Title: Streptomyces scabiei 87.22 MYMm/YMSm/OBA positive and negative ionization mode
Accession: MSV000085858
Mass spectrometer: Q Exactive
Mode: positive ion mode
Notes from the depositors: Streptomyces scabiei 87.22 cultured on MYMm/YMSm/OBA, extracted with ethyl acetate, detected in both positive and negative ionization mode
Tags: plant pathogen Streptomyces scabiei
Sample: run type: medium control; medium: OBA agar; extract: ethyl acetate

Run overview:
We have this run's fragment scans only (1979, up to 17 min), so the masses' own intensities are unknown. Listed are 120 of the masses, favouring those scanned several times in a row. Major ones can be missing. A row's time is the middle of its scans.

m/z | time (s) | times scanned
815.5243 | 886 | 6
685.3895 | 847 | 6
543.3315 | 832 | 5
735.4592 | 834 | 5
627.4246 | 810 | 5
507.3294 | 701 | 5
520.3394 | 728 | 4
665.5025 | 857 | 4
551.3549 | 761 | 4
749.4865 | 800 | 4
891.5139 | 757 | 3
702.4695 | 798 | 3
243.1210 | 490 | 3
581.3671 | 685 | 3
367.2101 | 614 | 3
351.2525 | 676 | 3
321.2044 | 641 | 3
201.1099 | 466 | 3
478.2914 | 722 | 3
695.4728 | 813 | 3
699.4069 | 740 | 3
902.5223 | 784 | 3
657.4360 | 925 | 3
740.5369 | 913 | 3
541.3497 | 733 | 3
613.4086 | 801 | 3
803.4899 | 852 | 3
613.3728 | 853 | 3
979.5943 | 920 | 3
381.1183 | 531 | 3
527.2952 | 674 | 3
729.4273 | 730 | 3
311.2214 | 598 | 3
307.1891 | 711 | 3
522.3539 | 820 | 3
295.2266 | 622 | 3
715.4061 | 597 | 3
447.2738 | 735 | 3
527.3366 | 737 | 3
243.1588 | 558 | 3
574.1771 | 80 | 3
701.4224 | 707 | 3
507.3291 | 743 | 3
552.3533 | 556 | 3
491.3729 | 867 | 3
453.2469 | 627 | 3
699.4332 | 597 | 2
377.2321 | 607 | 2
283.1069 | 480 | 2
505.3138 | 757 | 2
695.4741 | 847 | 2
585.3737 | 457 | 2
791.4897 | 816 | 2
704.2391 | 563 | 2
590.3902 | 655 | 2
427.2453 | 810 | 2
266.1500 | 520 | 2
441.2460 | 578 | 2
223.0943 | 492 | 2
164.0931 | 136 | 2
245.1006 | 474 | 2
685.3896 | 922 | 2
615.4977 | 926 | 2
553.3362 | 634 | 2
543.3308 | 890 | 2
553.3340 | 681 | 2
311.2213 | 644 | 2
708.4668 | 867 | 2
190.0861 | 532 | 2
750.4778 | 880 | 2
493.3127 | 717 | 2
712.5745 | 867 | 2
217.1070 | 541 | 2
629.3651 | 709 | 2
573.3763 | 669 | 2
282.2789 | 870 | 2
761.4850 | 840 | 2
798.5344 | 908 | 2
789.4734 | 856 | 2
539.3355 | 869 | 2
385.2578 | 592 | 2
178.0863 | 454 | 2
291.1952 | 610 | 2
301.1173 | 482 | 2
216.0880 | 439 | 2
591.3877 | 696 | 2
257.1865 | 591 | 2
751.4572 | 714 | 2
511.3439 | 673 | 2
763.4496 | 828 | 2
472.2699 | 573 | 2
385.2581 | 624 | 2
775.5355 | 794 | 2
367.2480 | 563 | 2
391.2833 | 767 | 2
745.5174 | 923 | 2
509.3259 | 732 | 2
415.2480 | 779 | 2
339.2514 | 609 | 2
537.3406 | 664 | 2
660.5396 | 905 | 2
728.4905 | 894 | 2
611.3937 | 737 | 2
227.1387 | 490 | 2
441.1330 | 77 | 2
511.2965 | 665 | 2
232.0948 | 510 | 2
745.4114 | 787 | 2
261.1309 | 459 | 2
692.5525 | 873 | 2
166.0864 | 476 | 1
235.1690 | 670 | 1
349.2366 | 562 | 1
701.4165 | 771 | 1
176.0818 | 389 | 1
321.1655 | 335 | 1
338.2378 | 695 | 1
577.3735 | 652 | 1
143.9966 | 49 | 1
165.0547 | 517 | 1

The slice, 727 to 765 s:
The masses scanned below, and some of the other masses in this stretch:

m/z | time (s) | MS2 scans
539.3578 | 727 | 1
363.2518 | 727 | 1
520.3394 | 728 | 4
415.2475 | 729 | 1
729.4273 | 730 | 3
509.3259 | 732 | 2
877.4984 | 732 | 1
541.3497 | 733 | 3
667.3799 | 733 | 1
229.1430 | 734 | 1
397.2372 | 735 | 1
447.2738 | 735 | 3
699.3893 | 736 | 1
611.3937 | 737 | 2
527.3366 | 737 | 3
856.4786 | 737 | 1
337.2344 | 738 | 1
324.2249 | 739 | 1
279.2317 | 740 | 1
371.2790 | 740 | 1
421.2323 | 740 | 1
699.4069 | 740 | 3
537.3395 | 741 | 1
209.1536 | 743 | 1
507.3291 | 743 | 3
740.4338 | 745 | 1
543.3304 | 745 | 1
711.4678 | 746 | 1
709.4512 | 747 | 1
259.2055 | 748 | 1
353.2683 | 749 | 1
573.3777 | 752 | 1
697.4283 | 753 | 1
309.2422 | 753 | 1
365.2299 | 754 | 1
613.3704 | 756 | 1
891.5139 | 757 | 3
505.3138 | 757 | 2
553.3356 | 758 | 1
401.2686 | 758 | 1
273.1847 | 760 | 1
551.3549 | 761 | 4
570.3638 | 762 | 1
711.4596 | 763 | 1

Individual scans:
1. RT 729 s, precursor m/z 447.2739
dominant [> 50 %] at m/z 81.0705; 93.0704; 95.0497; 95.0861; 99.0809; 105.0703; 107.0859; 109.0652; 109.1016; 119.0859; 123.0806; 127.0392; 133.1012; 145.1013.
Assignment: Best ion formula, uncertain: C26H39O6+. Confidence 0.86.
Peak assignments: 145.1013: C11H13+; 133.1012: C10H13+; 127.0392: C6H7O3+; 123.0806: C8H11O+; 119.0859: C9H11+; 109.1016: C8H13+; 109.0652: C7H9O+; 107.0859: C8H11+; 105.0703: C8H9+; 99.0809: C6H11O+; 95.0861: C7H11+; 95.0497: C6H7O+; 93.0704: C7H9+; 81.0705: C6H9+

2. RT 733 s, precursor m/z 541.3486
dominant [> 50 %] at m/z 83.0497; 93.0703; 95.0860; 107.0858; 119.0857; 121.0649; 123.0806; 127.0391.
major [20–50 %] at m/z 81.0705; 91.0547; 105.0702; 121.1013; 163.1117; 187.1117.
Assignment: Fragments with one fitting formula: 163.1117 C11H15O+, 127.0391 C6H7O3+, 123.0806 C8H11O+, 121.1013 C9H13+, 121.0649 C8H9O+, 119.0857 C9H11+, 107.0858 C8H11+, 105.0702 C8H9+, 95.0860 C7H11+, 93.0703 C7H9+, 91.0547 C7H7+, 83.0497 C5H7O+, 81.0705 C6H9+. Often a marker: 91.0547 (benzyl or tropylium); isomers are possible. Candidate ion formulas, none certain: C28H49N2O8+, score 0.32; C26H54O9P+, score 0.09.

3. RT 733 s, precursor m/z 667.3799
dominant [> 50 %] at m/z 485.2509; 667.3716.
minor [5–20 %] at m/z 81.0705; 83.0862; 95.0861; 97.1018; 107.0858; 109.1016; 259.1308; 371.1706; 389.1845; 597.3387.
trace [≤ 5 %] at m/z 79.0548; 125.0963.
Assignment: Fragments with one fitting formula: 109.1016 C8H13+, 107.0858 C8H11+, 97.1018 C7H13+, 95.0861 C7H11+, 83.0862 C6H11+, 81.0705 C6H9+.

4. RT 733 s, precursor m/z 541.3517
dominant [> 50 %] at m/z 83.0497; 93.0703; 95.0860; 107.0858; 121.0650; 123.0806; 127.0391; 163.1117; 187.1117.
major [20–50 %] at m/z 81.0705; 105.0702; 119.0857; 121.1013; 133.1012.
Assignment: Ion C33H49O6+, likely [M+H]+ of C33H48O6; structure open. Confidence 0.74.
Structure candidates for C33H48O6 [M+H]+, most likely first: 0.19 Leptomycin, CCC(C=CC1OC(=O)C=CC1C)=CC(C)CC=CC(C)=CC(C)C(=O)C(C)C(O)C(C)CC(C)=CC(=O)O; 0.81 other
Peak assignments: 187.1117: C13H15O+; 163.1117: C11H15O+; 133.1012: C10H13+; 127.0391: C6H7O3+; 123.0806: C8H11O+; 121.1013: C9H13+; 121.0650: C8H9O+; 119.0857: C9H11+; 107.0858: C8H11+; 105.0702: C8H9+; 95.0860: C7H11+; 93.0703: C7H9+; 83.0497: C5H7O+; 81.0705: C6H9+

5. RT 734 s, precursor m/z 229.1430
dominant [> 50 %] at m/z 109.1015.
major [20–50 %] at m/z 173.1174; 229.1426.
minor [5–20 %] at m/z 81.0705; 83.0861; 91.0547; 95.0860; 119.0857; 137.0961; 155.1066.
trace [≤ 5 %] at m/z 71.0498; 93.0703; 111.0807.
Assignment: Ion C12H21O4+, likely [M+H]+ of C12H20O4; structure open. Confidence 0.92.
Peak assignments: 229.1426: C12H21O4+ (precursor); 173.1174: C9H17O3+ (loss of C3H4O); 155.1066: C9H15O2+ (loss of C3H6O2); 137.0961: C9H13O+ (loss of C3H8O3); 119.0857: C9H11+; 109.1015: C8H13+; 95.0860: C7H11+; 91.0547: C7H7+; 83.0861: C6H11+; 81.0705: C6H9+

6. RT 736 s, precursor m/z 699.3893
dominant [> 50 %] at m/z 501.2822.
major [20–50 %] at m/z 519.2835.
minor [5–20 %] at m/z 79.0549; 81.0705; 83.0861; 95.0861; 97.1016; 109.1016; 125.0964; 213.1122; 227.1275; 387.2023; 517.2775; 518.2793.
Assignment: Fragments with one fitting formula: 125.0964 C8H13O+, 109.1016 C8H13+, 97.1016 C7H13+, 95.0861 C7H11+, 83.0861 C6H11+, 81.0705 C6H9+.

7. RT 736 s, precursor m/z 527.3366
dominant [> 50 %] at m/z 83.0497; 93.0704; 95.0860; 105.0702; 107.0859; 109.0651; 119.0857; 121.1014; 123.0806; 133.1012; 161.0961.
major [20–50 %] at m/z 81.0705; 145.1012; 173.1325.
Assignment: Level 3: related to the [M+H-2H2O]+ ion of Cucurbitacin IIb, CC(C)(O)CCC(=O)C(C)(O)C1C(O)CC2(C)C3CC=C4C(CC(O)C(O)C4(C)C)C3(C)C(=O)CC12C, with +C2H2O (+42.0106 Da). That gives C32H47O6+. The formula is firmer than the structure.
Peak assignments: 173.1325: C13H17+; 161.0961: C11H13O+; 145.1012: C11H13+; 133.1012: C10H13+; 123.0806: C8H11O+; 121.1014: C9H13+; 119.0857: C9H11+; 109.0651: C7H9O+; 107.0859: C8H11+; 105.0702: C8H9+; 95.0860: C7H11+; 93.0704: C7H9+; 83.0497: C5H7O+; 81.0705: C6H9+

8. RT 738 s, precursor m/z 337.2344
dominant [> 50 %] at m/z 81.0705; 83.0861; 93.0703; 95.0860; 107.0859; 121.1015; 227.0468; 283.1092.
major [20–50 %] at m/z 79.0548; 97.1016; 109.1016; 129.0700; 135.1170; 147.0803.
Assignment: Best ion formula, uncertain: C18H34NaO4+. The call may need more than this one scan. Confidence 0.57.
Peak assignments: 147.0803: C10H11O+; 135.1170: C10H15+; 129.0700: C10H9+; 121.1015: C9H13+; 109.1016: C8H13+; 107.0859: C8H11+; 97.1016: C7H13+; 95.0860: C7H11+; 93.0703: C7H9+; 83.0861: C6H11+; 81.0705: C6H9+; 79.0548: C6H7+

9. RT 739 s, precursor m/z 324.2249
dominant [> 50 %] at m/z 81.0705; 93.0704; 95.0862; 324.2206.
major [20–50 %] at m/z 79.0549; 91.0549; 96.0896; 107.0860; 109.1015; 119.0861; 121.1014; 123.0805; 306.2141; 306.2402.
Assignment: Mass differences fit H2O to 306.2141. Fragments with one fitting formula: 123.0805 C8H11O+, 121.1014 C9H13+, 119.0861 C9H11+, 109.1015 C8H13+, 107.0860 C8H11+, 95.0862 C7H11+, 93.0704 C7H9+, 91.0549 C7H7+. Often a marker: 91.0549 (benzyl or tropylium); isomers are possible.

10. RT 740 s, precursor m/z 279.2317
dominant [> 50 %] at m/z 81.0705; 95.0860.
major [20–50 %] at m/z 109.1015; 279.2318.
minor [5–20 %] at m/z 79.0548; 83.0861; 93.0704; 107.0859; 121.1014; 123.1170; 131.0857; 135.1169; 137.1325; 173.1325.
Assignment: FA 18:3, C18H30O2, [M+H]+ (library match).
Peak assignments: 279.2318: C18H31O2+ (precursor); 137.1325: C10H17+; 135.1169: C10H15+; 131.0857: C10H11+; 123.1170: C9H15+; 121.1014: C9H13+; 109.1015: C8H13+; 107.0859: C8H11+; 95.0860: C7H11+; 93.0704: C7H9+; 83.0861: C6H11+; 81.0705: C6H9+; 79.0548: C6H7+

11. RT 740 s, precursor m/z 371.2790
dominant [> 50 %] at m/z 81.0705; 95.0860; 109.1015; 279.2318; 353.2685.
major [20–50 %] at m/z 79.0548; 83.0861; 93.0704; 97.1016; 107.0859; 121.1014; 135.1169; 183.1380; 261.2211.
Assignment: Tentatively the lipid MG 18:2;O (C21H38O5, [M+H]+). Confidence 0.58.
Peak assignments: 353.2685: C21H37O4+ (loss of H2O); 279.2318: C18H31O2+ (loss of C3H8O3); 261.2211: C18H29O+; 183.1380: C11H19O2+; 135.1169: C10H15+; 121.1014: C9H13+; 109.1015: C8H13+; 107.0859: C8H11+; 97.1016: C7H13+; 95.0860: C7H11+; 93.0704: C7H9+; 83.0861: C6H11+; 81.0705: C6H9+; 79.0548: C6H7+

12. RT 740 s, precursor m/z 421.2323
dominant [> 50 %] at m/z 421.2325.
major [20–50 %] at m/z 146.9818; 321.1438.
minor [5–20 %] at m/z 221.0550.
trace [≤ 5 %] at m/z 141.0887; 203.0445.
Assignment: Ion C18H39NaO7P+, likely [M+Na]+ of C18H39O7P; structure open. Confidence 1.00.
Structure candidates for C18H39O7P [M+Na]+, most likely first: 0.17 Tri(butoxyethyl)phosphate, CCCCOCCOP(=O)(OCCOCCCC)OCCOCCCC; 0.83 other
Peak assignments: 421.2325: C18H39NaO7P+ (precursor); 321.1438: C12H27NaO6P+; 221.0550: C6H15NaO5P+; 203.0445: C6H13NaO4P+; 146.9818: C2H5NaO4P+; 141.0887: C6H14NaO2+

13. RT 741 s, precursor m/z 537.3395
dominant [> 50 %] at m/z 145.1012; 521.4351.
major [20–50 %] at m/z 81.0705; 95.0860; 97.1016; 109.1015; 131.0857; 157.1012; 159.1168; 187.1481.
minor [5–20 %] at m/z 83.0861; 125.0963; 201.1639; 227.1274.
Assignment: Fragments with one fitting formula: 159.1168 C12H15+, 157.1012 C12H13+, 145.1012 C11H13+, 131.0857 C10H11+, 125.0963 C8H13O+, 109.1015 C8H13+, 97.1016 C7H13+, 95.0860 C7H11+, 83.0861 C6H11+, 81.0705 C6H9+.

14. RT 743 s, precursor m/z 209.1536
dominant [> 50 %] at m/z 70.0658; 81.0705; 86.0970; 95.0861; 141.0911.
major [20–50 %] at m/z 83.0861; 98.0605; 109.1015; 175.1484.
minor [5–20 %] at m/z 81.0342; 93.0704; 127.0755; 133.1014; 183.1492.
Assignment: Mass differences fit C5H8 to 141.0911. Fragments with one fitting formula: 141.0911 C8H13O2+, 133.1014 C10H13+, 127.0755 C7H11O2+, 109.1015 C8H13+, 95.0861 C7H11+, 93.0704 C7H9+, 86.0970 C5H12N+, 83.0861 C6H11+, 81.0705 C6H9+. Often a marker: 86.0970 (leucine or isoleucine immonium); isomers are possible.

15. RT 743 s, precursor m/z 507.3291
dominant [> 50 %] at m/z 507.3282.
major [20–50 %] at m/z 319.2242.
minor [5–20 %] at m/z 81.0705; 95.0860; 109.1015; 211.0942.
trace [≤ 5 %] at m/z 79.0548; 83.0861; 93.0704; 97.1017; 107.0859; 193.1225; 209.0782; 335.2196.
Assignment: Ion C27H48NaO7+, likely [M+Na]+ of C27H48O7; structure open. Confidence 0.84.
Peak assignments: 507.3282: C27H48NaO7+ (precursor); 335.2196: C18H32NaO4+; 319.2242: C18H32NaO3+; 211.0942: C9H16NaO4+; 209.0782: C9H14NaO4+; 193.1225: C12H17O2+; 109.1015: C8H13+; 107.0859: C8H11+; 97.1017: C7H13+; 95.0860: C7H11+; 93.0704: C7H9+; 83.0861: C6H11+; 81.0705: C6H9+; 79.0548: C6H7+

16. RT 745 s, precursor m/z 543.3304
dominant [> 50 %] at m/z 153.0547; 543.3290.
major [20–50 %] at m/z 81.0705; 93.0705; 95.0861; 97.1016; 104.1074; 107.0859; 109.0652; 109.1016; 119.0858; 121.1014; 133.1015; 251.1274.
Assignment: Fragments with one fitting formula: 153.0547 C8H9O3+, 133.1015 C10H13+, 121.1014 C9H13+, 119.0858 C9H11+, 109.1016 C8H13+, 109.0652 C7H9O+, 107.0859 C8H11+, 104.1074 C5H14NO+, 97.1016 C7H13+, 95.0861 C7H11+, 93.0705 C7H9+. Often a marker: 104.1074 (choline); isomers are possible.

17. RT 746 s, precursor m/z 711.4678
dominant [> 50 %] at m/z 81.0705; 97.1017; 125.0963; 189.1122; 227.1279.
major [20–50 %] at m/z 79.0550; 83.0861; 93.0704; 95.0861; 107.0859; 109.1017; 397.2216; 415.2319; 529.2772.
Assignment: Best ion formula, uncertain: C39H67O11+.
Peak assignments: 227.1279: C12H19O4+; 189.1122: C9H17O4+; 125.0963: C8H13O+; 109.1017: C8H13+; 107.0859: C8H11+; 97.1017: C7H13+; 95.0861: C7H11+; 93.0704: C7H9+; 83.0861: C6H11+; 81.0705: C6H9+; 79.0550: C6H7+

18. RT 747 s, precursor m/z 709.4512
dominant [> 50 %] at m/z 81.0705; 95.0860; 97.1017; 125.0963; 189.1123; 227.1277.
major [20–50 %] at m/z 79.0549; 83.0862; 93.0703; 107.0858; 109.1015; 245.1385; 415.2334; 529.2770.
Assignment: Fragments with one fitting formula: 125.0963 C8H13O+, 109.1015 C8H13+, 107.0858 C8H11+, 97.1017 C7H13+, 95.0860 C7H11+, 93.0703 C7H9+, 83.0862 C6H11+. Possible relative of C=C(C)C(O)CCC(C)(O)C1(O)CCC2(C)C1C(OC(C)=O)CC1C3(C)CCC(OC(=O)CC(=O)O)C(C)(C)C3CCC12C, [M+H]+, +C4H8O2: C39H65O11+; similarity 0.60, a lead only.

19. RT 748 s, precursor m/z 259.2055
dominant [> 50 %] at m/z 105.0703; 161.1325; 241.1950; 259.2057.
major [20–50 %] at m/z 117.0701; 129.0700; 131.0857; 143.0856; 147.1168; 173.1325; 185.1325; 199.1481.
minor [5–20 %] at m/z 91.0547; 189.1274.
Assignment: Ion formula C18H27O+; adduct and structure open. Confidence 1.00. Class: Fatty Acyls.
Peak assignments: 259.2057: C18H27O+ (precursor); 241.1950: C18H25+ (loss of H2O); 199.1481: C15H19+ (loss of C3H8O); 189.1274: C13H17O+ (loss of C5H10); 185.1325: C14H17+ (loss of C4H10O); 173.1325: C13H17+ (loss of C5H10O); 161.1325: C12H17+ (loss of C6H10O); 147.1168: C11H15+; 143.0856: C11H11+; 131.0857: C10H11+; 129.0700: C10H9+; 117.0701: C9H9+; 105.0703: C8H9+; 91.0547: C7H7+

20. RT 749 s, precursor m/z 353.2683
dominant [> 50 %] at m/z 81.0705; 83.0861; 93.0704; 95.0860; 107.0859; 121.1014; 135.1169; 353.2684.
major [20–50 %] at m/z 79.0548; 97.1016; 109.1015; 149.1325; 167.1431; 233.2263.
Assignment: Probably MG 18:3, C21H36O4, as [M+H]+. Confidence 0.89.
Peak assignments: 353.2684: C21H37O4+ (precursor); 233.2263: C17H29+; 167.1431: C11H19O+; 149.1325: C11H17+; 135.1169: C10H15+; 121.1014: C9H13+; 109.1015: C8H13+; 107.0859: C8H11+; 97.1016: C7H13+; 95.0860: C7H11+; 93.0704: C7H9+; 83.0861: C6H11+; 81.0705: C6H9+; 79.0548: C6H7+

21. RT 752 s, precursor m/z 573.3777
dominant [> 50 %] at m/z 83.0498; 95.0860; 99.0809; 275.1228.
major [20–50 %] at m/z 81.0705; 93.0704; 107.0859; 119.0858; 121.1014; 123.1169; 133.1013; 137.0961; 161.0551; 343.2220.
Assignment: Ion formula C34H53O7+; adduct and structure open. Confidence 1.00.
Peak assignments: 137.0961: C9H13O+; 133.1013: C10H13+; 123.1169: C9H15+; 121.1014: C9H13+; 119.0858: C9H11+; 107.0859: C8H11+; 99.0809: C6H11O+; 95.0860: C7H11+; 93.0704: C7H9+; 83.0498: C5H7O+; 81.0705: C6H9+

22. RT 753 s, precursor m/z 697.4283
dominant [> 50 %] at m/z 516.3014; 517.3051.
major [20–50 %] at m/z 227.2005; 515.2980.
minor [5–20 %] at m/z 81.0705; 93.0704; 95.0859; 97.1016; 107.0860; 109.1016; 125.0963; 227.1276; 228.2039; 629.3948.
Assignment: Fragments with one fitting formula: 125.0963 C8H13O+, 109.1016 C8H13+, 107.0860 C8H11+, 97.1016 C7H13+, 95.0859 C7H11+, 93.0704 C7H9+, 81.0705 C6H9+.

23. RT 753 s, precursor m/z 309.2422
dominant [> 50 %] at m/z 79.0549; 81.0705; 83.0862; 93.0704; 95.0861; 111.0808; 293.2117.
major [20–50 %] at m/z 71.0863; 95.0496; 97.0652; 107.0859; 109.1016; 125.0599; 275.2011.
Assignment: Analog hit: FA 18:2 | [M+H]+ | delta +27.9949 | +CO. Formula C19H32O3, [M+H]+. The link is tentative.
Peak assignments: 125.0599: C7H9O2+; 111.0808: C7H11O+; 109.1016: C8H13+; 107.0859: C8H11+; 97.0652: C6H9O+; 95.0861: C7H11+; 95.0496: C6H7O+; 93.0704: C7H9+; 83.0862: C6H11+; 81.0705: C6H9+; 79.0549: C6H7+; 71.0863: C5H11+

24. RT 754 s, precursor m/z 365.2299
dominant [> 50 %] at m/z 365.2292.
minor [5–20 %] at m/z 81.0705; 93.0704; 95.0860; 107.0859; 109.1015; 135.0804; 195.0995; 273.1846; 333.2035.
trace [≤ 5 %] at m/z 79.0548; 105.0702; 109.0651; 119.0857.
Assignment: Mass differences fit CH4O to 333.2035. Fragments with one fitting formula: 135.0804 C9H11O+, 119.0857 C9H11+, 109.1015 C8H13+, 109.0651 C7H9O+, 107.0859 C8H11+, 105.0702 C8H9+, 95.0860 C7H11+, 93.0704 C7H9+, 79.0548 C6H7+.

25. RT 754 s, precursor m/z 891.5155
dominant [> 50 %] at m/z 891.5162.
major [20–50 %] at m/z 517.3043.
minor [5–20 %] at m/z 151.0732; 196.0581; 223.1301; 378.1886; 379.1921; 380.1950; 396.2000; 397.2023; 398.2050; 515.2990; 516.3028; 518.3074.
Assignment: No confident match or formula.

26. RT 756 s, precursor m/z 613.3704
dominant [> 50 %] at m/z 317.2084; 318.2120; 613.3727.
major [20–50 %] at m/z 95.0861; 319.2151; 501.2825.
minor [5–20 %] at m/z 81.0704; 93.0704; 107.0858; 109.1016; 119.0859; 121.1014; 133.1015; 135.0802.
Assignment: Fragments with one fitting formula: 135.0802 C9H11O+, 133.1015 C10H13+, 121.1014 C9H13+, 119.0859 C9H11+, 109.1016 C8H13+, 107.0858 C8H11+, 95.0861 C7H11+, 93.0704 C7H9+, 81.0704 C6H9+.

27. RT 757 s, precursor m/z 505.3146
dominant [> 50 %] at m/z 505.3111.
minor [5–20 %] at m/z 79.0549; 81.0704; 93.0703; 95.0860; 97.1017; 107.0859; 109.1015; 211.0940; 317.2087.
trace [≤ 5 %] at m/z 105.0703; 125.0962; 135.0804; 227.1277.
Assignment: Fragments with one fitting formula: 135.0804 C9H11O+, 125.0962 C8H13O+, 109.1015 C8H13+, 107.0859 C8H11+, 105.0703 C8H9+, 97.1017 C7H13+, 95.0860 C7H11+, 93.0703 C7H9+, 81.0704 C6H9+.

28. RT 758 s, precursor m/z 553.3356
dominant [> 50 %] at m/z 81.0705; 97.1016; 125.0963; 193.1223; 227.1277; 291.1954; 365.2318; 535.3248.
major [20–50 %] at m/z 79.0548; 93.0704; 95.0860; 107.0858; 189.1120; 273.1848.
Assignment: Fragments with one fitting formula: 125.0963 C8H13O+, 107.0858 C8H11+, 97.1016 C7H13+, 95.0860 C7H11+, 93.0704 C7H9+, 81.0705 C6H9+, 79.0548 C6H7+.

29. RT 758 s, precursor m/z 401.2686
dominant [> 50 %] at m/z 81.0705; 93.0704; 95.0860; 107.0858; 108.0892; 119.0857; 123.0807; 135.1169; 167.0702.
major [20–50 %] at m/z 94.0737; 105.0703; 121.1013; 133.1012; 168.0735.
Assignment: Ion formula C25H37O4+; adduct and structure open. Confidence 0.98.
Structure candidates for C25H36O4 [M+H]+, most likely first: 0.08 cacospongionolide, CC1CCC23CC2(C)CCCC3C1(C)CCC1=CCC(C2=CC(=O)OC2O)OC1; 0.06 cacospongionolide B, C=C1CCCC2C1(C)CCC(C)C2(C)CCC1=CCC(C2=CC(=O)OC2O)OC1; 0.86 other
Peak assignments: 167.0702: C9H11O3+; 135.1169: C10H15+; 133.1012: C10H13+; 123.0807: C8H11O+; 121.1013: C9H13+; 119.0857: C9H11+; 107.0858: C8H11+; 105.0703: C8H9+; 95.0860: C7H11+; 93.0704: C7H9+; 81.0705: C6H9+

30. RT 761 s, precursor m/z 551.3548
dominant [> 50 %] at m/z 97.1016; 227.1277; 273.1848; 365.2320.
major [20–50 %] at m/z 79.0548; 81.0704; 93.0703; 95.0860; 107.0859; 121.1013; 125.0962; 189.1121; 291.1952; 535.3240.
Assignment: Fragments with one fitting formula: 125.0962 C8H13O+, 121.1013 C9H13+, 107.0859 C8H11+, 97.1016 C7H13+, 95.0860 C7H11+, 93.0703 C7H9+, 81.0704 C6H9+, 79.0548 C6H7+.

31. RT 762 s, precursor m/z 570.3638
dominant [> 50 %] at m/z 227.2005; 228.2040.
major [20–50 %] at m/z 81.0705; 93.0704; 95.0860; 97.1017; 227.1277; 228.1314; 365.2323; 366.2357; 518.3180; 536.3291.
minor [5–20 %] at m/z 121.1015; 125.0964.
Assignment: Best ion formula, uncertain: C30H52NO9+. Confidence 0.61.
Peak assignments: 365.2323: C21H33O5+; 227.2005: C14H27O2+; 227.1277: C12H19O4+; 125.0964: C8H13O+; 121.1015: C9H13+; 97.1017: C7H13+; 95.0860: C7H11+; 93.0704: C7H9+; 81.0705: C6H9+

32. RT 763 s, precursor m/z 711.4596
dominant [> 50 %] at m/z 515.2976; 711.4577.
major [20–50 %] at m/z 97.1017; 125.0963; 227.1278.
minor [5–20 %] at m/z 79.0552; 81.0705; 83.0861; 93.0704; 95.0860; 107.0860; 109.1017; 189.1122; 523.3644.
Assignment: Fragments with one fitting formula: 125.0963 C8H13O+, 109.1017 C8H13+, 107.0860 C8H11+, 97.1017 C7H13+, 95.0860 C7H11+, 93.0704 C7H9+, 83.0861 C6H11+, 81.0705 C6H9+.

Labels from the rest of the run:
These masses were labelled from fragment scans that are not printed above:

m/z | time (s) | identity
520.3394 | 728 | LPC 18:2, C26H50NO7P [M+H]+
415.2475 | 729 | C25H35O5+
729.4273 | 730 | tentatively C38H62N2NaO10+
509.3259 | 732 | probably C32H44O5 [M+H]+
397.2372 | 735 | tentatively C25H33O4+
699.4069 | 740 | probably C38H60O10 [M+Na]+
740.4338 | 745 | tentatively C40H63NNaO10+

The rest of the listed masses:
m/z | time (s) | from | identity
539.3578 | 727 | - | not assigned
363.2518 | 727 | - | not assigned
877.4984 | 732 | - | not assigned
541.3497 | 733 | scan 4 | probably C33H48O6 [M+H]+
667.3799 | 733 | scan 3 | not assigned
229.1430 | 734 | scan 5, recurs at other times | probably C12H20O4 [M+H]+ (perhaps background, or a peak's tail)
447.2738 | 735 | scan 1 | tentatively C26H39O6+
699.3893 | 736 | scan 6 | not assigned
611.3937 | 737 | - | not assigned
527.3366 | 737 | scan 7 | C32H47O6+
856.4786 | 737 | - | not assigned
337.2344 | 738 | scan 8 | tentatively C18H34NaO4+
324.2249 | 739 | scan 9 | not assigned
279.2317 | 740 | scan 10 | putatively FA 18:3, C18H30O2 [M+H]+
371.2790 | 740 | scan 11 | tentatively MG 18:2;O, C21H38O5 [M+H]+
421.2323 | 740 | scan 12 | probably C18H39O7P [M+Na]+
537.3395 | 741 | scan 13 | not assigned
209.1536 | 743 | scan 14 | not assigned
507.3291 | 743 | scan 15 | probably C27H48O7 [M+Na]+
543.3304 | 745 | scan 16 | not assigned
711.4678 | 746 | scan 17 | tentatively C39H67O11+
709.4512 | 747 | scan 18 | not assigned
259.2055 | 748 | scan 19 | C18H27O+
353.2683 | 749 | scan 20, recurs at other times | likely MG 18:3, C21H36O4 [M+H]+ (perhaps background, or a peak's tail)
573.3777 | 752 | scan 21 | C34H53O7+
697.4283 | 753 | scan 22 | not assigned
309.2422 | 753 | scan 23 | probably C19H32O3 [M+H]+
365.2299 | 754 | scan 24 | not assigned
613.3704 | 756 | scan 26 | not assigned
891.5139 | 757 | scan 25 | not assigned
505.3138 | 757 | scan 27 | not assigned
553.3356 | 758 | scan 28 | not assigned
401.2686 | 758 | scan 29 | C25H37O4+
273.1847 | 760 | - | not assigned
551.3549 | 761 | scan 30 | not assigned
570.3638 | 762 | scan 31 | tentatively C30H52NO9+
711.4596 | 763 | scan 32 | not assigned